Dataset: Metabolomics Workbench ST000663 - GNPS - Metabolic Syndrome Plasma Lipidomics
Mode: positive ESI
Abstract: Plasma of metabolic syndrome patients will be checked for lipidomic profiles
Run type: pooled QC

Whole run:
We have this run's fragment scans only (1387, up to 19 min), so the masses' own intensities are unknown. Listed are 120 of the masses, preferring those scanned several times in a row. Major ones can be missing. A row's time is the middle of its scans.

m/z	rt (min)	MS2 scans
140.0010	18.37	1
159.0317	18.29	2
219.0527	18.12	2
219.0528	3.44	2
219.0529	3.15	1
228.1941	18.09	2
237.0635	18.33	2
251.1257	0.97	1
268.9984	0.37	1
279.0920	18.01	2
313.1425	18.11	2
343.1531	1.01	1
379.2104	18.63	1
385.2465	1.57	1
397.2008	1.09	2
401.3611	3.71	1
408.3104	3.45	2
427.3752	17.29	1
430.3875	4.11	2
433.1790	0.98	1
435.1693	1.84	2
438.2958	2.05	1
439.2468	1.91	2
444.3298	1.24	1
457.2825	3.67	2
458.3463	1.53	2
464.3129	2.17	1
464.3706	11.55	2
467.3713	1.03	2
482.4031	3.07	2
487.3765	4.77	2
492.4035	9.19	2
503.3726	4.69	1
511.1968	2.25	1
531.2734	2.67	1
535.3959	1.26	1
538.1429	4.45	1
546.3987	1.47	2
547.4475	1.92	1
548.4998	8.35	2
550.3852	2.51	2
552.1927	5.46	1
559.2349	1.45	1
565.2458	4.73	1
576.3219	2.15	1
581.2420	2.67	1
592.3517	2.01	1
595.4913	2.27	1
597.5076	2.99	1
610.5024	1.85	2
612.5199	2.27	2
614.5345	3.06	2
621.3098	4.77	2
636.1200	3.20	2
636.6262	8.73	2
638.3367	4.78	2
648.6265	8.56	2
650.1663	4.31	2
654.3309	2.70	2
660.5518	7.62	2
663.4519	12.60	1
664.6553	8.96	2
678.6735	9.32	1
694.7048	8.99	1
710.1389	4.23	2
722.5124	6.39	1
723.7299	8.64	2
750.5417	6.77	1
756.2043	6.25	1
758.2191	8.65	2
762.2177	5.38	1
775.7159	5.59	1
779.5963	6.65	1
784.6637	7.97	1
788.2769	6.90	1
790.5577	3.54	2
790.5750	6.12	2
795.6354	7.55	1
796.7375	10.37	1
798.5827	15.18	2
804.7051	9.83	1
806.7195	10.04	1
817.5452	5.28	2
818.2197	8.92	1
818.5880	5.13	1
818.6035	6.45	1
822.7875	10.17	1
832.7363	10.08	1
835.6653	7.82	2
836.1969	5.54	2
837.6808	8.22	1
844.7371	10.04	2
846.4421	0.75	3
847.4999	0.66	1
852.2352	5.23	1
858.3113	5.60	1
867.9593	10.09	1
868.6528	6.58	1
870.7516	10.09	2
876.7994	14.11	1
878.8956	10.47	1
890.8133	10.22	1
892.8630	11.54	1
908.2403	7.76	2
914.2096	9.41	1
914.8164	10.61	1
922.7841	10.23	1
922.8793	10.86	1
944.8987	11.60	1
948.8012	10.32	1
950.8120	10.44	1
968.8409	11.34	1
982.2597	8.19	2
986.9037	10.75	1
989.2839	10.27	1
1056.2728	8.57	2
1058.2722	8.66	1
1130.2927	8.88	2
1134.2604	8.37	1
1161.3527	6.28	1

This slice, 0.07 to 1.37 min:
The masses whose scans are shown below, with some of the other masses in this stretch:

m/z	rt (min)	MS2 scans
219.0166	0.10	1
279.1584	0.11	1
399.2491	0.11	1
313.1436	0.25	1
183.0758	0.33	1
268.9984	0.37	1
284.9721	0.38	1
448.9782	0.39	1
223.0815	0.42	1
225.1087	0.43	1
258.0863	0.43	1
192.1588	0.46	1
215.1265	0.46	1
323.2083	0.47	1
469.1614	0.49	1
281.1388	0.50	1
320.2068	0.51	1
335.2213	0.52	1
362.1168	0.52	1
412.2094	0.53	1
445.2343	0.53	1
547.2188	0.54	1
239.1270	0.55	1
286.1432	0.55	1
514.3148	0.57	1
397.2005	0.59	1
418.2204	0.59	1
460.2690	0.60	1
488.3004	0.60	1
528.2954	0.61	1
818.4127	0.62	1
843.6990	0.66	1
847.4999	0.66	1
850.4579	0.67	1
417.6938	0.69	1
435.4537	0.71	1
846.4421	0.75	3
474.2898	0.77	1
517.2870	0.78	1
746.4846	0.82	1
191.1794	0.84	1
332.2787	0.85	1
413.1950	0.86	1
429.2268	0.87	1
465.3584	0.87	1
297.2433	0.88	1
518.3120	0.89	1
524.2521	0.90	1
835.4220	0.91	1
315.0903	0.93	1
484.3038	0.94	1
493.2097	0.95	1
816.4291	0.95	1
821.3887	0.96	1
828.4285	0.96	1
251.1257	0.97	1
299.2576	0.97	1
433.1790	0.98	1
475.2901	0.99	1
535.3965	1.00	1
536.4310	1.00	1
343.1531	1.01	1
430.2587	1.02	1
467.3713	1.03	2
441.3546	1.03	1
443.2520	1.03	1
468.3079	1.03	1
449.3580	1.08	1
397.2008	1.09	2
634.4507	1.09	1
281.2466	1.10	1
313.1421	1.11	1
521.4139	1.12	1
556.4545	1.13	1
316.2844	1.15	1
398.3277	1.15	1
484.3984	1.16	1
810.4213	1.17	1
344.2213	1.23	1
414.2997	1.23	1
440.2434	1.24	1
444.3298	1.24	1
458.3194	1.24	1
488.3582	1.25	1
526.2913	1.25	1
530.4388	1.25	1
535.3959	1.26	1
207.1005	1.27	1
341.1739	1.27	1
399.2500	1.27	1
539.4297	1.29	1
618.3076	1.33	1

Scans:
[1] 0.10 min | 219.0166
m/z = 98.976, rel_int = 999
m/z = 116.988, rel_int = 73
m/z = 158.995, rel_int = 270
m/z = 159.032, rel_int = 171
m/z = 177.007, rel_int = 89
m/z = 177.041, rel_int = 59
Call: Reads as metal adduct ion.

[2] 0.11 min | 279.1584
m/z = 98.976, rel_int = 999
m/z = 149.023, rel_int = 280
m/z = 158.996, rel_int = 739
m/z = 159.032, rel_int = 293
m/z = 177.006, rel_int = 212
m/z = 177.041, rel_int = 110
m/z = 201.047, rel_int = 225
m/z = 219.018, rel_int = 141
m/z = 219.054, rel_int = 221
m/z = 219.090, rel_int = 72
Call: Likely calcium adduct ion: CaC10H27N2O4+.

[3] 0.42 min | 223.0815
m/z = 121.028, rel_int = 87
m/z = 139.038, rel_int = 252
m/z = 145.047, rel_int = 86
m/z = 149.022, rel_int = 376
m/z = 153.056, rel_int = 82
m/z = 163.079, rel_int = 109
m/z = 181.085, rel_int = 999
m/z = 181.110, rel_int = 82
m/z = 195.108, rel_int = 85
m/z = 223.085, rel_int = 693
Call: Candidate ion formulas, none certain: C9H11N4O3+ 0.53. The first would be C9H10N4O3 as [M+H]+. Assuming C9H11N4O3+: fragment formulas: 139.038 C7H7O3+, 121.028 C7H5O2+. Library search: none.

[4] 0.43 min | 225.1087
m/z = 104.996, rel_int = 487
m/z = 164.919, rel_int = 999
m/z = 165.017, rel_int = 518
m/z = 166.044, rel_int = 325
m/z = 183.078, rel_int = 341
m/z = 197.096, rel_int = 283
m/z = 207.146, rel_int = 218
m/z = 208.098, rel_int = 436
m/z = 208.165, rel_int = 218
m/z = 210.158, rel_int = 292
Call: Formula: undetermined. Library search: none.

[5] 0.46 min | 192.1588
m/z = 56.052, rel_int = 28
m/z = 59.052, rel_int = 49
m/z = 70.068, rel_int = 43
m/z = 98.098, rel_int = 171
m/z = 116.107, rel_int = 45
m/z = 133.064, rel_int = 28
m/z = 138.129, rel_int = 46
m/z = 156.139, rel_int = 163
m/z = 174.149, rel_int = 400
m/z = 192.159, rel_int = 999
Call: Precursor loses H2O to 174.149, 2 H2O to 156.139. Formula: undetermined. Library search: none.

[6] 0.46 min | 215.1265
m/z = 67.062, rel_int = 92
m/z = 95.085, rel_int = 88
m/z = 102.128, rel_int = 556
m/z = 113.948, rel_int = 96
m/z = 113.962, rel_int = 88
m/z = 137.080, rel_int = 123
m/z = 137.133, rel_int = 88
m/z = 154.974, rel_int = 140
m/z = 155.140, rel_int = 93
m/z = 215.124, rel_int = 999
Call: Precursor loses C6H6 to 137.080. Low-mass fragments fit 95.085 C7H11+. Formula: undetermined. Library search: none.

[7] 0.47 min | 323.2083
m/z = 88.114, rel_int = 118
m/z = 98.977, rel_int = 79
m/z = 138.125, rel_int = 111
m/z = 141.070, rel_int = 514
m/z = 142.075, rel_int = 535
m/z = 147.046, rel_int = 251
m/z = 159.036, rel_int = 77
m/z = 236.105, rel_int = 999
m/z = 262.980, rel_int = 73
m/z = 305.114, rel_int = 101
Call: Low-mass fragments fit 141.070 C11H9+. Formula: undetermined. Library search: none.

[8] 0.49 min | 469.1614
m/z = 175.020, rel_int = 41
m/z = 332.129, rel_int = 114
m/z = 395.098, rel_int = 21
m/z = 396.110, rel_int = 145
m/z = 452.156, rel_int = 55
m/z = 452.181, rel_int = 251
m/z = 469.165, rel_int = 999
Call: Best ion formula, uncertain: C24H30KO7+. Another ion of the same compound would help confirm this.

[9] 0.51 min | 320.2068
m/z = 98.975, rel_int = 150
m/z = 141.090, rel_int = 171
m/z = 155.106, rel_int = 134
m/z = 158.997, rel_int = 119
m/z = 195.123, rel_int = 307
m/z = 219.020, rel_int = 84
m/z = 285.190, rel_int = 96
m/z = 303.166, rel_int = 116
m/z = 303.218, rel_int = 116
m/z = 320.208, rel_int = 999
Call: Best ion formula, uncertain: C15H30NO6+. A better scan would help confirm this.

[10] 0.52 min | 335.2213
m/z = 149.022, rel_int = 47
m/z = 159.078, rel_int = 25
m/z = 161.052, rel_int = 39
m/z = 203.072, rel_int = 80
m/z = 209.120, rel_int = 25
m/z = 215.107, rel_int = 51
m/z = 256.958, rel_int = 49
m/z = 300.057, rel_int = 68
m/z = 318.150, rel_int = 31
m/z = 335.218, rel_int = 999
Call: Formula: undetermined. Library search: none.

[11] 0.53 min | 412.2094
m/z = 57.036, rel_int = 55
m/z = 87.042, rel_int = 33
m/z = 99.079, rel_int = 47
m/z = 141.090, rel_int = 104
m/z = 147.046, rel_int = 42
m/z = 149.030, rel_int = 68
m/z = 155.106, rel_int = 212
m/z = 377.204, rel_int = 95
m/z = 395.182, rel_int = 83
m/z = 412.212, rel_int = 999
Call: Best ion formula, uncertain: C17H35NO8P+. A better scan would help confirm this.
Assigned peaks: m/z 141.090 C8H13O2+ | m/z 155.106 C9H15O2+ | m/z 395.182 C17H32O8P+ (NH3 lost) | m/z 412.212 C17H35NO8P+ (precursor)

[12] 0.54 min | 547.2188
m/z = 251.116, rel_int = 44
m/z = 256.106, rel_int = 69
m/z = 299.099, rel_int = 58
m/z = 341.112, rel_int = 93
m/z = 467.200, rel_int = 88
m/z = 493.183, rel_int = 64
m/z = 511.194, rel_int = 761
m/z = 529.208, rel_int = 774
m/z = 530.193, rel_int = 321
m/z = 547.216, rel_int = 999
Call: Ion C29H31N4O7+, likely [M+H]+ of C29H30N4O7; structure open.
Assigned peaks: m/z 299.099 C11H15N4O6+ | m/z 341.112 C18H17N2O5+ | m/z 511.194 C29H27N4O5+ (2 H2O lost) | m/z 529.208 C29H29N4O6+ (H2O lost) | m/z 530.193 C29H28N3O7+ (NH3 lost) | m/z 547.216 C29H31N4O7+ (precursor)

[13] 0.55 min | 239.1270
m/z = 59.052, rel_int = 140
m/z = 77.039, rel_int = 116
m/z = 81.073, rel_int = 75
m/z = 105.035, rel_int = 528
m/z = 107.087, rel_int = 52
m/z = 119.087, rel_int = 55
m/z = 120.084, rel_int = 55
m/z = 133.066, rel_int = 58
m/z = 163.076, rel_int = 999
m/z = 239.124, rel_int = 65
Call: Ion C13H19O4+, likely [M+H]+ of C13H18O4; structure open. A better scan would help confirm this.
Assigned peaks: m/z 77.039 C6H5+ | m/z 163.076 C10H11O2+ (C3H8O2 lost)

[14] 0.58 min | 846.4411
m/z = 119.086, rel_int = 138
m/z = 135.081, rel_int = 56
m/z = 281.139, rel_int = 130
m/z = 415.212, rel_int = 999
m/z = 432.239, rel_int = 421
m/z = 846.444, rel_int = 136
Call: Low-mass fragments fit 135.081 C9H11O+, 119.086 C9H11+. Formula: undetermined. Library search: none.

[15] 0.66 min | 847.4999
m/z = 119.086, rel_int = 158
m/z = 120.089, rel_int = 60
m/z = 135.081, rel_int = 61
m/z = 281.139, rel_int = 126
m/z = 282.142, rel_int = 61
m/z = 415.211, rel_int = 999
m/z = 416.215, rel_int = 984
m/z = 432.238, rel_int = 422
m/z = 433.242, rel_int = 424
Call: Low-mass fragments fit 135.081 C9H11O+, 119.086 C9H11+. Formula: undetermined. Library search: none.

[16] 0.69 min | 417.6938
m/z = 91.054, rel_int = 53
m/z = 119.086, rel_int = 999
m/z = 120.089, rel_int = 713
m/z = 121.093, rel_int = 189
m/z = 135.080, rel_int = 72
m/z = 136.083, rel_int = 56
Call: Low-mass fragments fit 119.086 C9H11+, 91.054 C7H7+. Formula: undetermined. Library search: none.

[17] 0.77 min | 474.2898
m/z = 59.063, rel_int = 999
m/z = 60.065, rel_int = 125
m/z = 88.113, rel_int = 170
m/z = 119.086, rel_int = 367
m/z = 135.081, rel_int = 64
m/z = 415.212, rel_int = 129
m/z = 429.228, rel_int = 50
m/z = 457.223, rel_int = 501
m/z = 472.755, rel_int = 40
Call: Low-mass fragments fit 135.081 C9H11O+, 119.086 C9H11+. Formula: undetermined. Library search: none.

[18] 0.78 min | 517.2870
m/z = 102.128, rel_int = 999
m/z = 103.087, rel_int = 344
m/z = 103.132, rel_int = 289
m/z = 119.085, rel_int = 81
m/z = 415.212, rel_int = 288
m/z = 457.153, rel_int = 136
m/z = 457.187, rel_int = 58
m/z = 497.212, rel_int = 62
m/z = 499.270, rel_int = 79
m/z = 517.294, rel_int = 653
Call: Low-mass fragments fit 119.085 C9H11+, 103.087 C4H11N2O+, 102.128 C6H16N+. Formula: undetermined. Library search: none.

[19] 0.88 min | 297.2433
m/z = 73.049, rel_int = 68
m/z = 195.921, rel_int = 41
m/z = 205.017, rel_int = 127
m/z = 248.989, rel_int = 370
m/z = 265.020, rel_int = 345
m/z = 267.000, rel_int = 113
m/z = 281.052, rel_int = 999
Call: Reads as siloxane background ion.

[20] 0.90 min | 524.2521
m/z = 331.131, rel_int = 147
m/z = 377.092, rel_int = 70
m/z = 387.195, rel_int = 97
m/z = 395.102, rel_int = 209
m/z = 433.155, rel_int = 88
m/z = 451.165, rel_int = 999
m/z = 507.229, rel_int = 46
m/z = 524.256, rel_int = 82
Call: Formula: undetermined. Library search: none.

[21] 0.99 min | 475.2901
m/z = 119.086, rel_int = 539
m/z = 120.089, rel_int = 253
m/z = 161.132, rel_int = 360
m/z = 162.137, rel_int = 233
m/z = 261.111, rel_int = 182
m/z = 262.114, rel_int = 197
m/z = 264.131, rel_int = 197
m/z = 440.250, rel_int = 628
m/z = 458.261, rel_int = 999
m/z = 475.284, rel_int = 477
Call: Low-mass fragments fit 119.086 C9H11+. Candidate ion formulas, none certain: C23H40N4NaO5+ 0.11. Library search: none.

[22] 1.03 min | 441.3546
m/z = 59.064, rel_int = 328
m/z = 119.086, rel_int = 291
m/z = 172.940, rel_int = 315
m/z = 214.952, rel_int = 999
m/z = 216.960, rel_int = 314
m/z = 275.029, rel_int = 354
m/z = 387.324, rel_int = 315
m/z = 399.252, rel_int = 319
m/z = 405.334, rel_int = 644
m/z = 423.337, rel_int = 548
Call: Precursor loses 2 H2O to 405.334, 3 H2O to 387.324. Low-mass fragments fit 119.086 C9H11+. Formula: undetermined. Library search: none.

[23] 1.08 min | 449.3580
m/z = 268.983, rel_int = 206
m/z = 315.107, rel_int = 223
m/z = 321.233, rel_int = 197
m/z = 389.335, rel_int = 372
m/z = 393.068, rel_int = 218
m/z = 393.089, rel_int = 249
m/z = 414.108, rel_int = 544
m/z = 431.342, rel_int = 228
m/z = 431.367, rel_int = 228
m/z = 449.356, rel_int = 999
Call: Formula: undetermined. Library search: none.

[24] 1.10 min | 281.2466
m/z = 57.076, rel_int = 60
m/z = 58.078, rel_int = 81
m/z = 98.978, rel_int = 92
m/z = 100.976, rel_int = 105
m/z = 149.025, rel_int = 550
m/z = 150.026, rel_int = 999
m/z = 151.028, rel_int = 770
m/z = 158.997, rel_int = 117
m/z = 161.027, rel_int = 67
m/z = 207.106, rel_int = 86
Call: Best ion formula, uncertain: C18H33O2+. A better scan would help confirm this. Some main peaks are unassigned, so the spectrum may be mixed.

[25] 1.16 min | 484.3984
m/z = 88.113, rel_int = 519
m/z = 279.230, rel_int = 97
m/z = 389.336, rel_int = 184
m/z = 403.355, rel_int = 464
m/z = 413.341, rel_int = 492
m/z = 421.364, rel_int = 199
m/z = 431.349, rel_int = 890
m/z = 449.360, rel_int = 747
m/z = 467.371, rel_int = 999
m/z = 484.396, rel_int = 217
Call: Best ion formula, uncertain: C28H54NO5+.
Assigned peaks: m/z 279.230 C18H31O2+ | m/z 403.355 C27H47O2+ | m/z 413.341 C28H45O2+ | m/z 449.360 C28H49O4+ (H2O + NH3 lost) | m/z 467.371 C28H51O5+ (NH3 lost) | m/z 484.396 C28H54NO5+ (precursor)

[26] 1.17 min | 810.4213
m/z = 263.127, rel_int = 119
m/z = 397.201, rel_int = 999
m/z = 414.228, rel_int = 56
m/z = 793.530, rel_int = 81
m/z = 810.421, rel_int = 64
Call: Best ion formula, uncertain: C48H60NO10+. Another ion of the same compound would help confirm this.
Assigned peaks: m/z 263.127 C15H19O4+ | m/z 397.201 C24H29O5+ | m/z 414.228 C24H32NO5+ | m/z 810.421 C48H60NO10+ (precursor)

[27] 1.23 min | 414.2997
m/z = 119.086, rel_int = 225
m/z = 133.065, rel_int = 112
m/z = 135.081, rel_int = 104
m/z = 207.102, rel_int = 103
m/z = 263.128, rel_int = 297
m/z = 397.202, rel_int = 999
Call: Best ion formula, uncertain: C26H40NO3+. Some main peaks are unassigned, so the spectrum may be mixed.

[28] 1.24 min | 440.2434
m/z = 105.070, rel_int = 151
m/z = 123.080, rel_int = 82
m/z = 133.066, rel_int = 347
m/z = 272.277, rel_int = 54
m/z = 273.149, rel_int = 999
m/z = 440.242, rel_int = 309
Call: Ion C26H34NO5+, likely [M+NH4]+ of C26H30O5; structure open.
Assigned peaks: m/z 105.070 C8H9+ | m/z 123.080 C8H11O+ | m/z 273.149 C17H21O3+ | m/z 440.242 C26H34NO5+ (precursor)

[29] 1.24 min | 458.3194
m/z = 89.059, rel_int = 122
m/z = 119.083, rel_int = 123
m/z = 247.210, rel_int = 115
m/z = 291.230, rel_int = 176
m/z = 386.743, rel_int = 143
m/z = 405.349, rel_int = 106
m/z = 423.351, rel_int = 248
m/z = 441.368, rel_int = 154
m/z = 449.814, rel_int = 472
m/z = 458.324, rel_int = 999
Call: Low-mass fragments fit 89.059 C4H9O2+. Formula: undetermined. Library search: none.

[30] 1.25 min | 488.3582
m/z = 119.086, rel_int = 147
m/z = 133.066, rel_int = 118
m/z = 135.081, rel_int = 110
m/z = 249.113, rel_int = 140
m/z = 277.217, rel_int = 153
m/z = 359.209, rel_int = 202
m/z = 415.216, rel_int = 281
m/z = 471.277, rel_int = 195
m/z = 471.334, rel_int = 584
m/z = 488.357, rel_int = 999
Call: Best ion formula, uncertain: C26H50NO7+. A better scan would help confirm this.

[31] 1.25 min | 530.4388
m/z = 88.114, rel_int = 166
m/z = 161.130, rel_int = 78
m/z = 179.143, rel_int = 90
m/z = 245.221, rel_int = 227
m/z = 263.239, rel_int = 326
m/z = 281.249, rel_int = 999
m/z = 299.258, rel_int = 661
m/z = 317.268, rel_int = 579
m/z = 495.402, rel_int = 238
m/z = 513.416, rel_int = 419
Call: Ion C30H60NO6+, likely [M+NH4]+ of C30H56O6; structure open.
Assigned peaks: m/z 179.143 C12H19O+ | m/z 281.249 C18H33O2+ | m/z 299.258 C18H35O3+ | m/z 317.268 C18H37O4+ | m/z 495.402 C30H55O5+ (H2O + NH3 lost) | m/z 513.416 C30H57O6+ (NH3 lost)

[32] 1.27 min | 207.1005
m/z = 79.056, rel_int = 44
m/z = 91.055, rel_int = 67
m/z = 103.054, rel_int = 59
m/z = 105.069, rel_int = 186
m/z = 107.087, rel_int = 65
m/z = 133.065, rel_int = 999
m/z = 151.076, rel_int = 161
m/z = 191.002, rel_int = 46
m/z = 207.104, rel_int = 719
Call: Candidate ion formulas, none certain: C12H15O3+ 0.78. Assuming C12H15O3+: assigned product ions: 151.076 C9H11O2+, 133.065 C9H9O+, 103.054 C8H7+, 91.055 C7H7+. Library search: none.

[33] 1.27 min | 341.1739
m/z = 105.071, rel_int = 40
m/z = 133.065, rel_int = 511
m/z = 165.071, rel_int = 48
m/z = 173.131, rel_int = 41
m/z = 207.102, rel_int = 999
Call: Ion C21H25O4+, likely [M+H]+ of C21H24O4; structure open.
Assigned peaks: m/z 105.071 C8H9+ | m/z 133.065 C9H9O+ | m/z 165.071 C13H9+ | m/z 207.102 C12H15O3+
Structure candidates for C21H24O4 [M+H]+, most likely first: Bisphenol A diglycidyl ether, CC(C)(c1ccc(OCC2CO2)cc1)c1ccc(OCC2CO2)cc1 16% | none of these 84%

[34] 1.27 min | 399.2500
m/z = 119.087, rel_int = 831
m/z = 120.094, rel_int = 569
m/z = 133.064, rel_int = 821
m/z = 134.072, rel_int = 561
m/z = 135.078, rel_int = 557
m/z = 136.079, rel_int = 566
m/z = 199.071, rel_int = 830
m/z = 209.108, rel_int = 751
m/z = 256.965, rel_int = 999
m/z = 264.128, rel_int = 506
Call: Best ion formula, uncertain: C18H40O7P+. A better scan would help confirm this.

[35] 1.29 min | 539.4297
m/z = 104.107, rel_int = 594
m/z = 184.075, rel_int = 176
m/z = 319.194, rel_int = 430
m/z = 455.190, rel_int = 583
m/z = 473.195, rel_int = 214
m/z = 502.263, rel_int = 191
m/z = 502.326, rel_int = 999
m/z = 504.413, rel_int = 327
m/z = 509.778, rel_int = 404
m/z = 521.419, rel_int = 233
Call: Precursor loses H2O to 521.419. Low-mass fragments fit 104.107 C5H14NO+. Formula: undetermined. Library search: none.

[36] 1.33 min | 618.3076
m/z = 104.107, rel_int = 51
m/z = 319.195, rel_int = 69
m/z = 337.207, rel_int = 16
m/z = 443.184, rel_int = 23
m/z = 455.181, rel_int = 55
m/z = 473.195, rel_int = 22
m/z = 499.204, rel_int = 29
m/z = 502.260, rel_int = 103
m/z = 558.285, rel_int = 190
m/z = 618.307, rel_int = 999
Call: Precursor loses C2H4O2 to 558.285. Low-mass fragments fit 104.107 C5H14NO+. Formula: undetermined. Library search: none.

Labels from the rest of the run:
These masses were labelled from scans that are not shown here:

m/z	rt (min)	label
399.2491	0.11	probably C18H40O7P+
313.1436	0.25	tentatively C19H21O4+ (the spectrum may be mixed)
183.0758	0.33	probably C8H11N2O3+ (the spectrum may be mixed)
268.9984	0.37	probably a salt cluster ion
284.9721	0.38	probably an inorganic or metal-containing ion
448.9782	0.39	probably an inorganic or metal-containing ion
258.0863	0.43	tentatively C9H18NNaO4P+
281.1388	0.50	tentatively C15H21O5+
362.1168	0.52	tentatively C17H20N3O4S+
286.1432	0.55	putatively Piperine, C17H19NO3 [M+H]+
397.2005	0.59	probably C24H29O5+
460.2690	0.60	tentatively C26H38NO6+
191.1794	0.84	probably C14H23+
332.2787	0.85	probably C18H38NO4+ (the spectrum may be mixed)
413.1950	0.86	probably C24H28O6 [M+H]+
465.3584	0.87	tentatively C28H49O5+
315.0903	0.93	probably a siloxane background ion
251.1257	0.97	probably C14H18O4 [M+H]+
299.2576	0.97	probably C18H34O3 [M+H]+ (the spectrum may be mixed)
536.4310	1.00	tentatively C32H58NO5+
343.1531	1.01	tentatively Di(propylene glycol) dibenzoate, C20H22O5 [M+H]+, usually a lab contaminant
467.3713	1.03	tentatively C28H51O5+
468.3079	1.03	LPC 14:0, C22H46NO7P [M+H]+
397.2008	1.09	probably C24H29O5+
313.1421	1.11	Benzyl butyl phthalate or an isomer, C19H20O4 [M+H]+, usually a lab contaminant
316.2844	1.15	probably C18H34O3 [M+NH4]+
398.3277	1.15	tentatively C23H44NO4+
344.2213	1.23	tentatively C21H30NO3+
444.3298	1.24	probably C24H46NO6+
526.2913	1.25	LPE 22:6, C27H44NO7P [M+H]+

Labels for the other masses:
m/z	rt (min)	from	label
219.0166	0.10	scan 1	probably a metal adduct ion
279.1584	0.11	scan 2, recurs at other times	probably a calcium adduct ion (perhaps background, or a peak's tail)
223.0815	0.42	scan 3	unknown
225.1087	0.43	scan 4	unknown
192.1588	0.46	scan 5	unknown
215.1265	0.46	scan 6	unknown
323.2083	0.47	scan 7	unknown
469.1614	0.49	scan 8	tentatively C24H30KO7+
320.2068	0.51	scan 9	tentatively C15H30NO6+
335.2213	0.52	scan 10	unknown
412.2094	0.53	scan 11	tentatively C17H35NO8P+
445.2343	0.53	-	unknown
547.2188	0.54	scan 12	probably C29H30N4O7 [M+H]+
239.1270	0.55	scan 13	probably C13H18O4 [M+H]+
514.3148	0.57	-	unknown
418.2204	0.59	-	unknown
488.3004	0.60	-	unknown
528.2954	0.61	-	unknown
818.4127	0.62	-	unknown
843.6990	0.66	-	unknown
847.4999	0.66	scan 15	unknown
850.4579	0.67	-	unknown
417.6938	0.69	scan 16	unknown
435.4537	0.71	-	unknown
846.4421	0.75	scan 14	unknown
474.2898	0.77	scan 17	unknown
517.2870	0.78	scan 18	unknown
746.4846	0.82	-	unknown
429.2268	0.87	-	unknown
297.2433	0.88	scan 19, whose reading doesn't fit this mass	unknown
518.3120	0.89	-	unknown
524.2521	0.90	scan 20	unknown
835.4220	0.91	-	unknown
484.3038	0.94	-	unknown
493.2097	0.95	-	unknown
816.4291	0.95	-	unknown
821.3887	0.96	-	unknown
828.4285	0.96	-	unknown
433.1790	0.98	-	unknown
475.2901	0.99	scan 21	unknown
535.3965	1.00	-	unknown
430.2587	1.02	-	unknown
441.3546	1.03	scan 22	unknown
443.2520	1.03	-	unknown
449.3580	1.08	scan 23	unknown
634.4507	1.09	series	probably an ethoxylated polymer, one of a series with steps of C2H4O
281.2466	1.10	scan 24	tentatively C18H33O2+ (the spectrum may be mixed)
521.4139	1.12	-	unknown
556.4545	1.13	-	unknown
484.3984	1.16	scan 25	tentatively C28H54NO5+
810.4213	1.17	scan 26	tentatively C48H60NO10+
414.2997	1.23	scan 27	tentatively C26H40NO3+ (the spectrum may be mixed)
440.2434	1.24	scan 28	probably C26H30O5 [M+NH4]+
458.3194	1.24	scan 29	unknown
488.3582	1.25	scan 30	tentatively C26H50NO7+
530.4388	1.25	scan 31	probably C30H56O6 [M+NH4]+
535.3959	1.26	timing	probably [M+Na]+ of the molecule that gives 530.4388 (C30H56O6)
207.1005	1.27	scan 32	unknown
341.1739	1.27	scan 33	probably C21H24O4 [M+H]+
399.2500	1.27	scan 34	tentatively C18H40O7P+
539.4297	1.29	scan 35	unknown
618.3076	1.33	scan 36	unknown

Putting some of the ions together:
- At 1.25 min, 2 masses probably come from one molecule, C30H56O6: 530.4388 [M+NH4]+ and 535.3959 [M+Na]+.